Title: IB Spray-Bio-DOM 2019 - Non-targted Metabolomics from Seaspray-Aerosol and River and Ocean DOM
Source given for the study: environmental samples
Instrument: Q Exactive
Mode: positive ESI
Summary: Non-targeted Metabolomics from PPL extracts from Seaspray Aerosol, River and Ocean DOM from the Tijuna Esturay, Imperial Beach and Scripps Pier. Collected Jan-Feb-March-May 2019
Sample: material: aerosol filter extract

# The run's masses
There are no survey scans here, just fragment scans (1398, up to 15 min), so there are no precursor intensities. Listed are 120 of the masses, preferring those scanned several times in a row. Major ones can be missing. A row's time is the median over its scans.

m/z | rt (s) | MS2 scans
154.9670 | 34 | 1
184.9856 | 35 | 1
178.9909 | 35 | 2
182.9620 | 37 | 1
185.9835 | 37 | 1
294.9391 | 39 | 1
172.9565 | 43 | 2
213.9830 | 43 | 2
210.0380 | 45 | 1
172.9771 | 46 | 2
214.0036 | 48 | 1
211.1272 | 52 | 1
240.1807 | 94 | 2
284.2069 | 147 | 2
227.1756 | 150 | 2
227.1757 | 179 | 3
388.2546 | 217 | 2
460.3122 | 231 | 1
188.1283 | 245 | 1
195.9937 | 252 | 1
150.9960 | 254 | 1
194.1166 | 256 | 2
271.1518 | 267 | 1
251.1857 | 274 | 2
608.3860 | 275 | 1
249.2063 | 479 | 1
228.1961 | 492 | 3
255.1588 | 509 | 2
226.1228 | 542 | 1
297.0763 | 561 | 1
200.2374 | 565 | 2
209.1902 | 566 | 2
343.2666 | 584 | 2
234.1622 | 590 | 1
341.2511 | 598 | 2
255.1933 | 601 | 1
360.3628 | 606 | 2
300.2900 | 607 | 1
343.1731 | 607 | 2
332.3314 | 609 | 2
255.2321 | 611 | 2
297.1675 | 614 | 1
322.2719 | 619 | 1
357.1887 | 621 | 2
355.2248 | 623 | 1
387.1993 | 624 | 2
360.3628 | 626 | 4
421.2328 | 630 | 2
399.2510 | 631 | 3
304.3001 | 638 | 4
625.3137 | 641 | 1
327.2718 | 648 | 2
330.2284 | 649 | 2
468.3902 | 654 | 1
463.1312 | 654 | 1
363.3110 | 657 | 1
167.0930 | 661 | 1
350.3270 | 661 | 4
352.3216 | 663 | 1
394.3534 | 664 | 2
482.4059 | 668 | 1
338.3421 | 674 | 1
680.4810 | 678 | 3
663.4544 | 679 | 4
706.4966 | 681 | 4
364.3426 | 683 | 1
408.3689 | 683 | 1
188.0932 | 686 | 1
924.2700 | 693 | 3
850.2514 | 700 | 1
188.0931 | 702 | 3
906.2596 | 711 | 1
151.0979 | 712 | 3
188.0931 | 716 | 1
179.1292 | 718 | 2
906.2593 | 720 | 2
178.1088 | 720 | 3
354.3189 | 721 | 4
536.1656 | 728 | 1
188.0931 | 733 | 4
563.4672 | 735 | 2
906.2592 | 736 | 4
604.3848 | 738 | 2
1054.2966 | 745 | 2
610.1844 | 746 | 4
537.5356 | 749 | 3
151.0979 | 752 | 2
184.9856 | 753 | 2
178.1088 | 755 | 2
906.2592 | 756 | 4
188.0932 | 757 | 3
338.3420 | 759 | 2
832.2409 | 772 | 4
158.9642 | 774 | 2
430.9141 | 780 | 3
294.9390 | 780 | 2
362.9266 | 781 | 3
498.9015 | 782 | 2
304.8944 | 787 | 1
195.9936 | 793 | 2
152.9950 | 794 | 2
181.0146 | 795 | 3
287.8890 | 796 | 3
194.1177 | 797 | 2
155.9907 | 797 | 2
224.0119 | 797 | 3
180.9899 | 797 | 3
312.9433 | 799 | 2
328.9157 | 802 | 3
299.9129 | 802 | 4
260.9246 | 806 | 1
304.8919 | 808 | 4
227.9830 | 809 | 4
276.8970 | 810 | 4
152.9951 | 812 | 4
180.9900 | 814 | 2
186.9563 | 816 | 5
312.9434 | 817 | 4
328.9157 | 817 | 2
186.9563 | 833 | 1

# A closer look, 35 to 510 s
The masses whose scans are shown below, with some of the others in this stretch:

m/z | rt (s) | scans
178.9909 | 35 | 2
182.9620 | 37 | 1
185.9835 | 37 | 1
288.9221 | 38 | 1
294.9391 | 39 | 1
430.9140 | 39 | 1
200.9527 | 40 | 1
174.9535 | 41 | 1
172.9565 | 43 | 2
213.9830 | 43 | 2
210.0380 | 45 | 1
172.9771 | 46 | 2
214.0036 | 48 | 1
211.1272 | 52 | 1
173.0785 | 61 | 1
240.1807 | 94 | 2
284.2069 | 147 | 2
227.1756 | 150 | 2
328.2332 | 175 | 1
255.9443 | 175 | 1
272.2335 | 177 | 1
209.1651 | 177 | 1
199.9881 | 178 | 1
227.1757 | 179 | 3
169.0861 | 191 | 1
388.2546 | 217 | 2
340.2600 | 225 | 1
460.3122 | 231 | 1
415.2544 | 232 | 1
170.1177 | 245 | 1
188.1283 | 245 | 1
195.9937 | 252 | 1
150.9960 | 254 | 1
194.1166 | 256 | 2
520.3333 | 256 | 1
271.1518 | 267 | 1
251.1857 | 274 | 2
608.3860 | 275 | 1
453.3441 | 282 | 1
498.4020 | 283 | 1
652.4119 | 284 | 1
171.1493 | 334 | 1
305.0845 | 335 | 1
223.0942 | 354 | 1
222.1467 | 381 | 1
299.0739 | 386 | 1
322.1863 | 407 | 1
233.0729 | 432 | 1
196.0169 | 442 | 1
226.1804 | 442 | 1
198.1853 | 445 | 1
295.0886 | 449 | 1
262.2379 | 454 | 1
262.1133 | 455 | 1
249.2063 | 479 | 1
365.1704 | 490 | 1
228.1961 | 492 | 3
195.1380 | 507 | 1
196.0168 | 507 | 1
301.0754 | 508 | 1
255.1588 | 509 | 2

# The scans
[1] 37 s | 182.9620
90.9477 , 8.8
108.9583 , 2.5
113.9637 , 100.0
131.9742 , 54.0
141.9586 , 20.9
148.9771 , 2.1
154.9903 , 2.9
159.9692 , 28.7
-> Reads as inorganic or metal-containing ion. Estimated probability 0.80.

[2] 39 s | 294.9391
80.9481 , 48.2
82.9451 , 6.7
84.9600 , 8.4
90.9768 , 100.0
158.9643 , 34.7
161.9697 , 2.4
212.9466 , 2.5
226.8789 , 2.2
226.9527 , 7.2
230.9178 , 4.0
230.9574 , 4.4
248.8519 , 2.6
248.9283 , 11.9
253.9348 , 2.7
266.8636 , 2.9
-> Reads as salt cluster ion. Estimated probability 0.80.

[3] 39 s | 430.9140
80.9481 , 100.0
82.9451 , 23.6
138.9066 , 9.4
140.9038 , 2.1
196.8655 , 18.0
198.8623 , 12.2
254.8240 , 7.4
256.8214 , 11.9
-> Reads as salt cluster ion. Estimated probability 0.80.

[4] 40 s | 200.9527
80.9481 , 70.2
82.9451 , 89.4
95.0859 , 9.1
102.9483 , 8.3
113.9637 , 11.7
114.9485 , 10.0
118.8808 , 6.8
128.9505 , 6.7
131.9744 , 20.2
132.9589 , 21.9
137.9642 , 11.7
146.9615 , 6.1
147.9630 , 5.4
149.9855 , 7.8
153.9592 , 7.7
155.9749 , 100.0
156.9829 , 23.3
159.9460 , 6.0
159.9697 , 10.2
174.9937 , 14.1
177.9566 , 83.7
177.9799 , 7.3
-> Reads as inorganic or metal-containing ion. Estimated probability 0.80.

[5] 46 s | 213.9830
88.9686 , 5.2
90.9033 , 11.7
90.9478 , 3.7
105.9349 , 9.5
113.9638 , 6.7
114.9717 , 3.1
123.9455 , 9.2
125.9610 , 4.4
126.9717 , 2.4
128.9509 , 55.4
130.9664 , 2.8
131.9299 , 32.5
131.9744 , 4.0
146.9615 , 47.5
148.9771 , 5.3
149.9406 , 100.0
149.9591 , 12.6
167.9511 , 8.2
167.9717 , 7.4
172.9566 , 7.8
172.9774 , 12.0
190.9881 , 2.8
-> Reads as inorganic or metal-containing ion. Estimated probability 0.80.

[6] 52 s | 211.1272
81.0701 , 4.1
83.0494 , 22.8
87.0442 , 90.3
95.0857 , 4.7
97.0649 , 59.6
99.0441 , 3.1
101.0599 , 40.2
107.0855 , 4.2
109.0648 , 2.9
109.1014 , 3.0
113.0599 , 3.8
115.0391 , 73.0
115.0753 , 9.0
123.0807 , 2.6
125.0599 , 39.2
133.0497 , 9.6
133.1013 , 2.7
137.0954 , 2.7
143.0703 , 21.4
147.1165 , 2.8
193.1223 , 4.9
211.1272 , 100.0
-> No formula scored well. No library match.

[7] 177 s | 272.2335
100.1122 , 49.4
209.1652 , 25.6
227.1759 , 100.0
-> Mass differences fit C2H7N to 227.1759. Candidate ion formulas, none certain: C14H30N3O2+ 0.84. Top candidate: [M+H]+ of C14H29N3O2. If C14H30N3O2+: fragment formulas: 227.1759 C12H23N2O2+, 209.1652 C12H21N2O+, 100.1122 C6H14N+. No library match.

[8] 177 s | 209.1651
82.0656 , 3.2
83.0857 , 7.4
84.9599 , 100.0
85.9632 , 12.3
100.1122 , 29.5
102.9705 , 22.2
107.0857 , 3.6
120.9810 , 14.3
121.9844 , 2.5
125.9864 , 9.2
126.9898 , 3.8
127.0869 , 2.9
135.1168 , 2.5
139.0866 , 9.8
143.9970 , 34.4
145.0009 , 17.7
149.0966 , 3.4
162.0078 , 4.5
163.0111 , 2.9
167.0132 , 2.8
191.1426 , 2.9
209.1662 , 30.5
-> Best ion formula, uncertain: C12H21N2O+. This scan alone may not settle the call. Much of the strong signal is not assigned to this ion.

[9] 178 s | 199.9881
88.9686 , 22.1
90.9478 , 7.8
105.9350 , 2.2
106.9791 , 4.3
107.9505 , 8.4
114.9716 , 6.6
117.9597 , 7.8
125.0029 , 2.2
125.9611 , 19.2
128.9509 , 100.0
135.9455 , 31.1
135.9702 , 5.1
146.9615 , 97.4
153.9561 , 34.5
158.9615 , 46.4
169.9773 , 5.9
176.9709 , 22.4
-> Reads as inorganic or metal-containing ion. Estimated probability 0.80.

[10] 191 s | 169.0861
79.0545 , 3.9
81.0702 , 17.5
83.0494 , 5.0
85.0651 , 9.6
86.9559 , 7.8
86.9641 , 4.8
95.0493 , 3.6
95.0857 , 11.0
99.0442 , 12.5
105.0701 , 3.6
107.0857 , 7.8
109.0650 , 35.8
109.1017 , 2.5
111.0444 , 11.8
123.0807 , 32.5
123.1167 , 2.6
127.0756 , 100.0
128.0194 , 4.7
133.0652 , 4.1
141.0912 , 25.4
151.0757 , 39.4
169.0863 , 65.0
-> Ion C9H13O3+, likely [M+H]+ of C9H12O3; structure open. This scan alone may not settle the call. Estimated probability 0.86.
Peaks: 81.0702 = C6H9+ | 83.0494 = C5H7O+ | 85.0651 = C5H9O+ | 95.0857 = C7H11+ | 99.0442 = C5H7O2+ | 107.0857 = C8H11+ | 109.0650 = C7H9O+ | 111.0444 = C6H7O2+ | 123.0807 = C8H11O+ | 127.0756 = C7H11O2+ | 133.0652 = C9H9O+ | 141.0912 = C8H13O2+ | 151.0757 = C9H11O2+ | 169.0863 = C9H13O3+ (precursor)
Chance of each structure for C9H12O3 [M+H]+: 3-methyl-4,7-dioxooct-2-enal, CC(=O)CCC(=O)C(C)=CC=O (0.06) | 3-acetyl-4-methylhex-3-ene-2,5-dione, CC(=O)C(C)=C(C(C)=O)C(C)=O (0.04) | 4-acetylhept-3-ene-2,6-dione, CC(=O)C=C(CC(C)=O)C(C)=O (0.04) | CC(=O)C1=C(C)OC2OCCC12 (0.04) | something else (0.82)

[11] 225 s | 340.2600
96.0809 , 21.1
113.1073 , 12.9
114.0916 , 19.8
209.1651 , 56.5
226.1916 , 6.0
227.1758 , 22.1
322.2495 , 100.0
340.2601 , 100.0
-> Likely O=C1CCCCCNC(=O)CCCCCNC(=O)CCCCCN1 (C18H33N3O3, [M+H]+). Estimated probability 0.75. Likely class: Lactams.
Peaks: 96.0809 = C6H10N+ | 113.1073 = C6H13N2+ | 114.0916 = C6H12NO+ | 209.1651 = C12H21N2O+ | 226.1916 = C12H24N3O+ | 227.1758 = C12H23N2O2+ | 322.2495 = C18H32N3O2+ | 340.2601 = C18H34N3O3+ (precursor)
Chance of each structure for C18H33N3O3 [M+H]+: O=C1CCCCCNC(=O)CCCCCNC(=O)CCCCCN1 (0.75) | something else (0.25)

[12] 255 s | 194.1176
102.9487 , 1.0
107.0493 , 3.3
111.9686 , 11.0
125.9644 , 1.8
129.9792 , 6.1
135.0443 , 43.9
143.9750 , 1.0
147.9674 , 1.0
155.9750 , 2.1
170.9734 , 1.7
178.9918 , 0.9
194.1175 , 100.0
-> The ion is C11H16NO2+. This scan alone may not settle the call. Estimated probability 0.95.
Peaks: 107.0493 = C7H7O+ | 135.0443 = C8H7O2+ | 194.1175 = C11H16NO2+ (precursor)

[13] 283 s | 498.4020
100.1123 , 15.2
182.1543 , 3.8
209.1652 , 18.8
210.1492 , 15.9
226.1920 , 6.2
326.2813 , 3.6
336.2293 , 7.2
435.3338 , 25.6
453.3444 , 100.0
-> Mass differences fit C2H7N to 453.3444. No formula scored well. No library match.

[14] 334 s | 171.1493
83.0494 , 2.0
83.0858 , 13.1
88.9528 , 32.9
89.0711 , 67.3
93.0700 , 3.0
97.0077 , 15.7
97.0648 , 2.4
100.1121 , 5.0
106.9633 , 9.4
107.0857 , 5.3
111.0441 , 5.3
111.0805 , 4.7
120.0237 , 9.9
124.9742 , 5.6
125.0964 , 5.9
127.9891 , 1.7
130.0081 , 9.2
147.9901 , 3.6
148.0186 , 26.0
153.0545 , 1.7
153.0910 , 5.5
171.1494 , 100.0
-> Ion C9H19N2O+, likely [M+H]+ of C9H18N2O; structure open.

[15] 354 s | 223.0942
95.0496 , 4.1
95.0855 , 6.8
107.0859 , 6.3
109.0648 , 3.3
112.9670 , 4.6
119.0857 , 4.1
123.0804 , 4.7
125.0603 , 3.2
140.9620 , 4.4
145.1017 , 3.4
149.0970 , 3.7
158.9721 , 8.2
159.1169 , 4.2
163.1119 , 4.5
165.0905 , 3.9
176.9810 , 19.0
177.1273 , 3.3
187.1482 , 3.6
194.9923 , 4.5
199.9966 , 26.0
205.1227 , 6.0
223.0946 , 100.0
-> Ion C10H16NaO4+, likely [M+Na]+ of C10H16O4; structure open.

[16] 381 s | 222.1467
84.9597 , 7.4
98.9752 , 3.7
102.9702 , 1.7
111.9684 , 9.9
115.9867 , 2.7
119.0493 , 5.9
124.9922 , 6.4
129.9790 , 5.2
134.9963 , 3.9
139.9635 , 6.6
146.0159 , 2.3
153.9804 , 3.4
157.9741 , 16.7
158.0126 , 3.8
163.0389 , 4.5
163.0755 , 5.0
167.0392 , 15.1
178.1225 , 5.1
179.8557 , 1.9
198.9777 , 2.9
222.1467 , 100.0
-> The ion is C11H21NNaO2+. This ion alone may not settle the call.

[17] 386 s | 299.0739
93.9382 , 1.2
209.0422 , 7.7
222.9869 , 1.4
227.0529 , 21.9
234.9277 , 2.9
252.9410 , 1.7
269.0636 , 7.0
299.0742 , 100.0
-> Best ion formula, uncertain: C11H16NaO8+. Estimated probability 0.56.
Peaks: 209.0422 = C8H10NaO5+ | 227.0529 = C8H12NaO6+ | 269.0636 = C10H14NaO7+ | 299.0742 = C11H16NaO8+ (precursor)

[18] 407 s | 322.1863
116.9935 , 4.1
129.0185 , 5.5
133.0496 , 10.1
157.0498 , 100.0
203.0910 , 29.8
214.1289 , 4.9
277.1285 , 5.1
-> Ion C14H28NO7+, likely [M+NH4]+ of C14H24O7; structure open. Estimated probability 0.87.
Peaks: 129.0185 = C5H5O4+ | 133.0496 = C5H9O4+ | 157.0498 = C7H9O4+ | 203.0910 = C9H15O5+ | 277.1285 = C12H21O7+

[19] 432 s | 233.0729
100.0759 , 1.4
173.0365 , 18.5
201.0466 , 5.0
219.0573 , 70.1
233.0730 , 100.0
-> Likely calcium adduct ion: CaC11H15NO2+. Estimated probability 0.71.

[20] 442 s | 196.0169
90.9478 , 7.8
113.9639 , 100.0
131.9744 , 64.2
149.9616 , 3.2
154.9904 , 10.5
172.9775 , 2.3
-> Reads as inorganic or metal-containing ion. Estimated probability 0.80.

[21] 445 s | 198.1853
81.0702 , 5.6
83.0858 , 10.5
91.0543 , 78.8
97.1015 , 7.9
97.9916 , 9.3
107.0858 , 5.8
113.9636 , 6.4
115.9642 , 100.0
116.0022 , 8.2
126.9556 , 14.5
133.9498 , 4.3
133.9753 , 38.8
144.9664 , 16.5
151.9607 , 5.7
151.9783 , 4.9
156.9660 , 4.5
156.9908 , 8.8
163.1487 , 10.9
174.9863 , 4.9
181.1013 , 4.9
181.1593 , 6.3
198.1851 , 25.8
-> Best ion formula, uncertain: C12H24NO+. This scan alone may not settle the call. Much of the strong signal is not assigned to this ion.

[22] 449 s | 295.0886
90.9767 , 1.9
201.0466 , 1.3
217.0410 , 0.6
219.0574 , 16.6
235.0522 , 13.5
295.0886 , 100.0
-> Likely O=P(Oc1ccccc1)(c1ccccc1)c1ccccc1 (C18H15O2P, [M+H]+). Estimated probability 0.72. Likely class: Benzene and substituted derivatives.
Peaks: 219.0574 = C12H12O2P+ | 295.0886 = C18H16O2P+ (precursor)
Chance of each structure for C18H15O2P [M+H]+: O=P(Oc1ccccc1)(c1ccccc1)c1ccccc1 (0.72) | something else (0.28)

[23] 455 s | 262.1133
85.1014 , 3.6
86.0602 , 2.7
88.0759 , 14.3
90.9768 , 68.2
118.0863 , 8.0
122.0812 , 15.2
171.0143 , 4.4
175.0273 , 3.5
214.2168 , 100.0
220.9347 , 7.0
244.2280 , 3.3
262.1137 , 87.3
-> No formula scored well. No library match.

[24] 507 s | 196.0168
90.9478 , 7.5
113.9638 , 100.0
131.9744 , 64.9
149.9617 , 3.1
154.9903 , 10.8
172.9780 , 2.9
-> Reads as inorganic or metal-containing ion. Estimated probability 0.80.

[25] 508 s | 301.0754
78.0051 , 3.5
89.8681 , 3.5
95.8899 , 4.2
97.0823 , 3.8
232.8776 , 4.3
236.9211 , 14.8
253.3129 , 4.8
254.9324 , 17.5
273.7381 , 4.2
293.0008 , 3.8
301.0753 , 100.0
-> The ion is C18H15NaOP+. This ion alone may not settle the call.

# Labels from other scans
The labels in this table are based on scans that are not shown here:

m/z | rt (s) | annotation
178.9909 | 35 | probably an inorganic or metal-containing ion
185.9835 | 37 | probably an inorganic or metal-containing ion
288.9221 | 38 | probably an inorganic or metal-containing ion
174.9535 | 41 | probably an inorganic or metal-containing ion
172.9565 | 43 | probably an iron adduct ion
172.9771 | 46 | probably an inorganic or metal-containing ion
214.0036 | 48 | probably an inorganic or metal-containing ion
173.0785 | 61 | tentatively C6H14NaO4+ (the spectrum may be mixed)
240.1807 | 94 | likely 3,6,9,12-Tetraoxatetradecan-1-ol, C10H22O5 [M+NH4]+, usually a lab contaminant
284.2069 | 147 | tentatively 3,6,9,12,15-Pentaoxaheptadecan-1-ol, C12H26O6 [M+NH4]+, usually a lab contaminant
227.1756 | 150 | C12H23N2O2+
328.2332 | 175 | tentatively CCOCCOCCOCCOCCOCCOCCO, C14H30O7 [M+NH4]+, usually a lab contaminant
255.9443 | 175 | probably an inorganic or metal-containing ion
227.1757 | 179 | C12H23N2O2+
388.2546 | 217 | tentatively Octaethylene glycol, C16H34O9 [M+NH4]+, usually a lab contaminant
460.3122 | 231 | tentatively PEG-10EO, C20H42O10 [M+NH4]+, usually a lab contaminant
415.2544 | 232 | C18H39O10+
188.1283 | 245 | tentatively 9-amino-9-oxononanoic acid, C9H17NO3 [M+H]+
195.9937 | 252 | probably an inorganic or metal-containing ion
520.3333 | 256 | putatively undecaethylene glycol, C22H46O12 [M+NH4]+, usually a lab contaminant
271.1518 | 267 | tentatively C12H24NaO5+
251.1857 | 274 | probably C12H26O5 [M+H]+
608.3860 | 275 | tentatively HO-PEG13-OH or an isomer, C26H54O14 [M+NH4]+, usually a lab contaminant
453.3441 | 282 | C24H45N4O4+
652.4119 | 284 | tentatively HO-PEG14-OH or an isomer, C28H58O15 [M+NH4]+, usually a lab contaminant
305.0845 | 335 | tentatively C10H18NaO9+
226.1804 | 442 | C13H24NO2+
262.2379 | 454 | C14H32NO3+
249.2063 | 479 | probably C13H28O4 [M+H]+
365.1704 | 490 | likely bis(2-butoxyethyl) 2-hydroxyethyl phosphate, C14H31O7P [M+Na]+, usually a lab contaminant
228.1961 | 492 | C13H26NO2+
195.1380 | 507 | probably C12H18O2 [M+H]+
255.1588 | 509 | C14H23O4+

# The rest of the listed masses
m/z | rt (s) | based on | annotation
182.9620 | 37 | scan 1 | probably an inorganic or metal-containing ion
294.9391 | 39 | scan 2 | probably a salt cluster ion
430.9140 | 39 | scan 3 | probably a salt cluster ion
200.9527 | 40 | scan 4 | probably an inorganic or metal-containing ion
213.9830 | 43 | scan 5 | probably an inorganic or metal-containing ion
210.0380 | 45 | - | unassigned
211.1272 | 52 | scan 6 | unassigned
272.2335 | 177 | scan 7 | unassigned
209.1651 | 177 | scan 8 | tentatively C12H21N2O+ (the spectrum may be mixed)
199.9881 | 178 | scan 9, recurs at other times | probably an inorganic or metal-containing ion (perhaps background, or a peak's tail)
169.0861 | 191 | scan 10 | probably C9H12O3 [M+H]+
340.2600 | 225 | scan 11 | likely O=C1CCCCCNC(=O)CCCCCNC(=O)CCCCCN1, C18H33N3O3 [M+H]+, usually a lab contaminant
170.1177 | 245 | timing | probably [M+H-H2O]+ of the molecule that gives 188.1283 (tentatively 9-amino-9-oxononanoic acid)
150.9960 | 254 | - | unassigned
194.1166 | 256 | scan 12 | probably C11H16NO2+
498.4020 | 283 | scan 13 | unassigned
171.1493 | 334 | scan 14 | probably C9H18N2O [M+H]+
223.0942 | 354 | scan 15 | probably C10H16O4 [M+Na]+
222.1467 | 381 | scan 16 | probably C11H21NNaO2+
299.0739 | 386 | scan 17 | tentatively C11H16NaO8+
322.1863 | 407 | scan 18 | probably C14H24O7 [M+NH4]+
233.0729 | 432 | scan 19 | probably a calcium adduct ion
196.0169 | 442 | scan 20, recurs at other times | probably an inorganic or metal-containing ion (perhaps background, or a peak's tail)
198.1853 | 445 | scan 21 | tentatively C12H24NO+ (the spectrum may be mixed)
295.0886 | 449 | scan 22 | likely O=P(Oc1ccccc1)(c1ccccc1)c1ccccc1, C18H15O2P [M+H]+, usually a lab contaminant
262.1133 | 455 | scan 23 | unassigned
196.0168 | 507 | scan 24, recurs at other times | probably an inorganic or metal-containing ion (perhaps background, or a peak's tail)
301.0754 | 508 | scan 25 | probably C18H15NaOP+

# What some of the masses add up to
- At 245 s, 2 masses probably come from one molecule, tentatively 9-amino-9-oxononanoic acid (C9H17NO3): 188.1283 [M+H]+ and 170.1177 [M+H-H2O]+.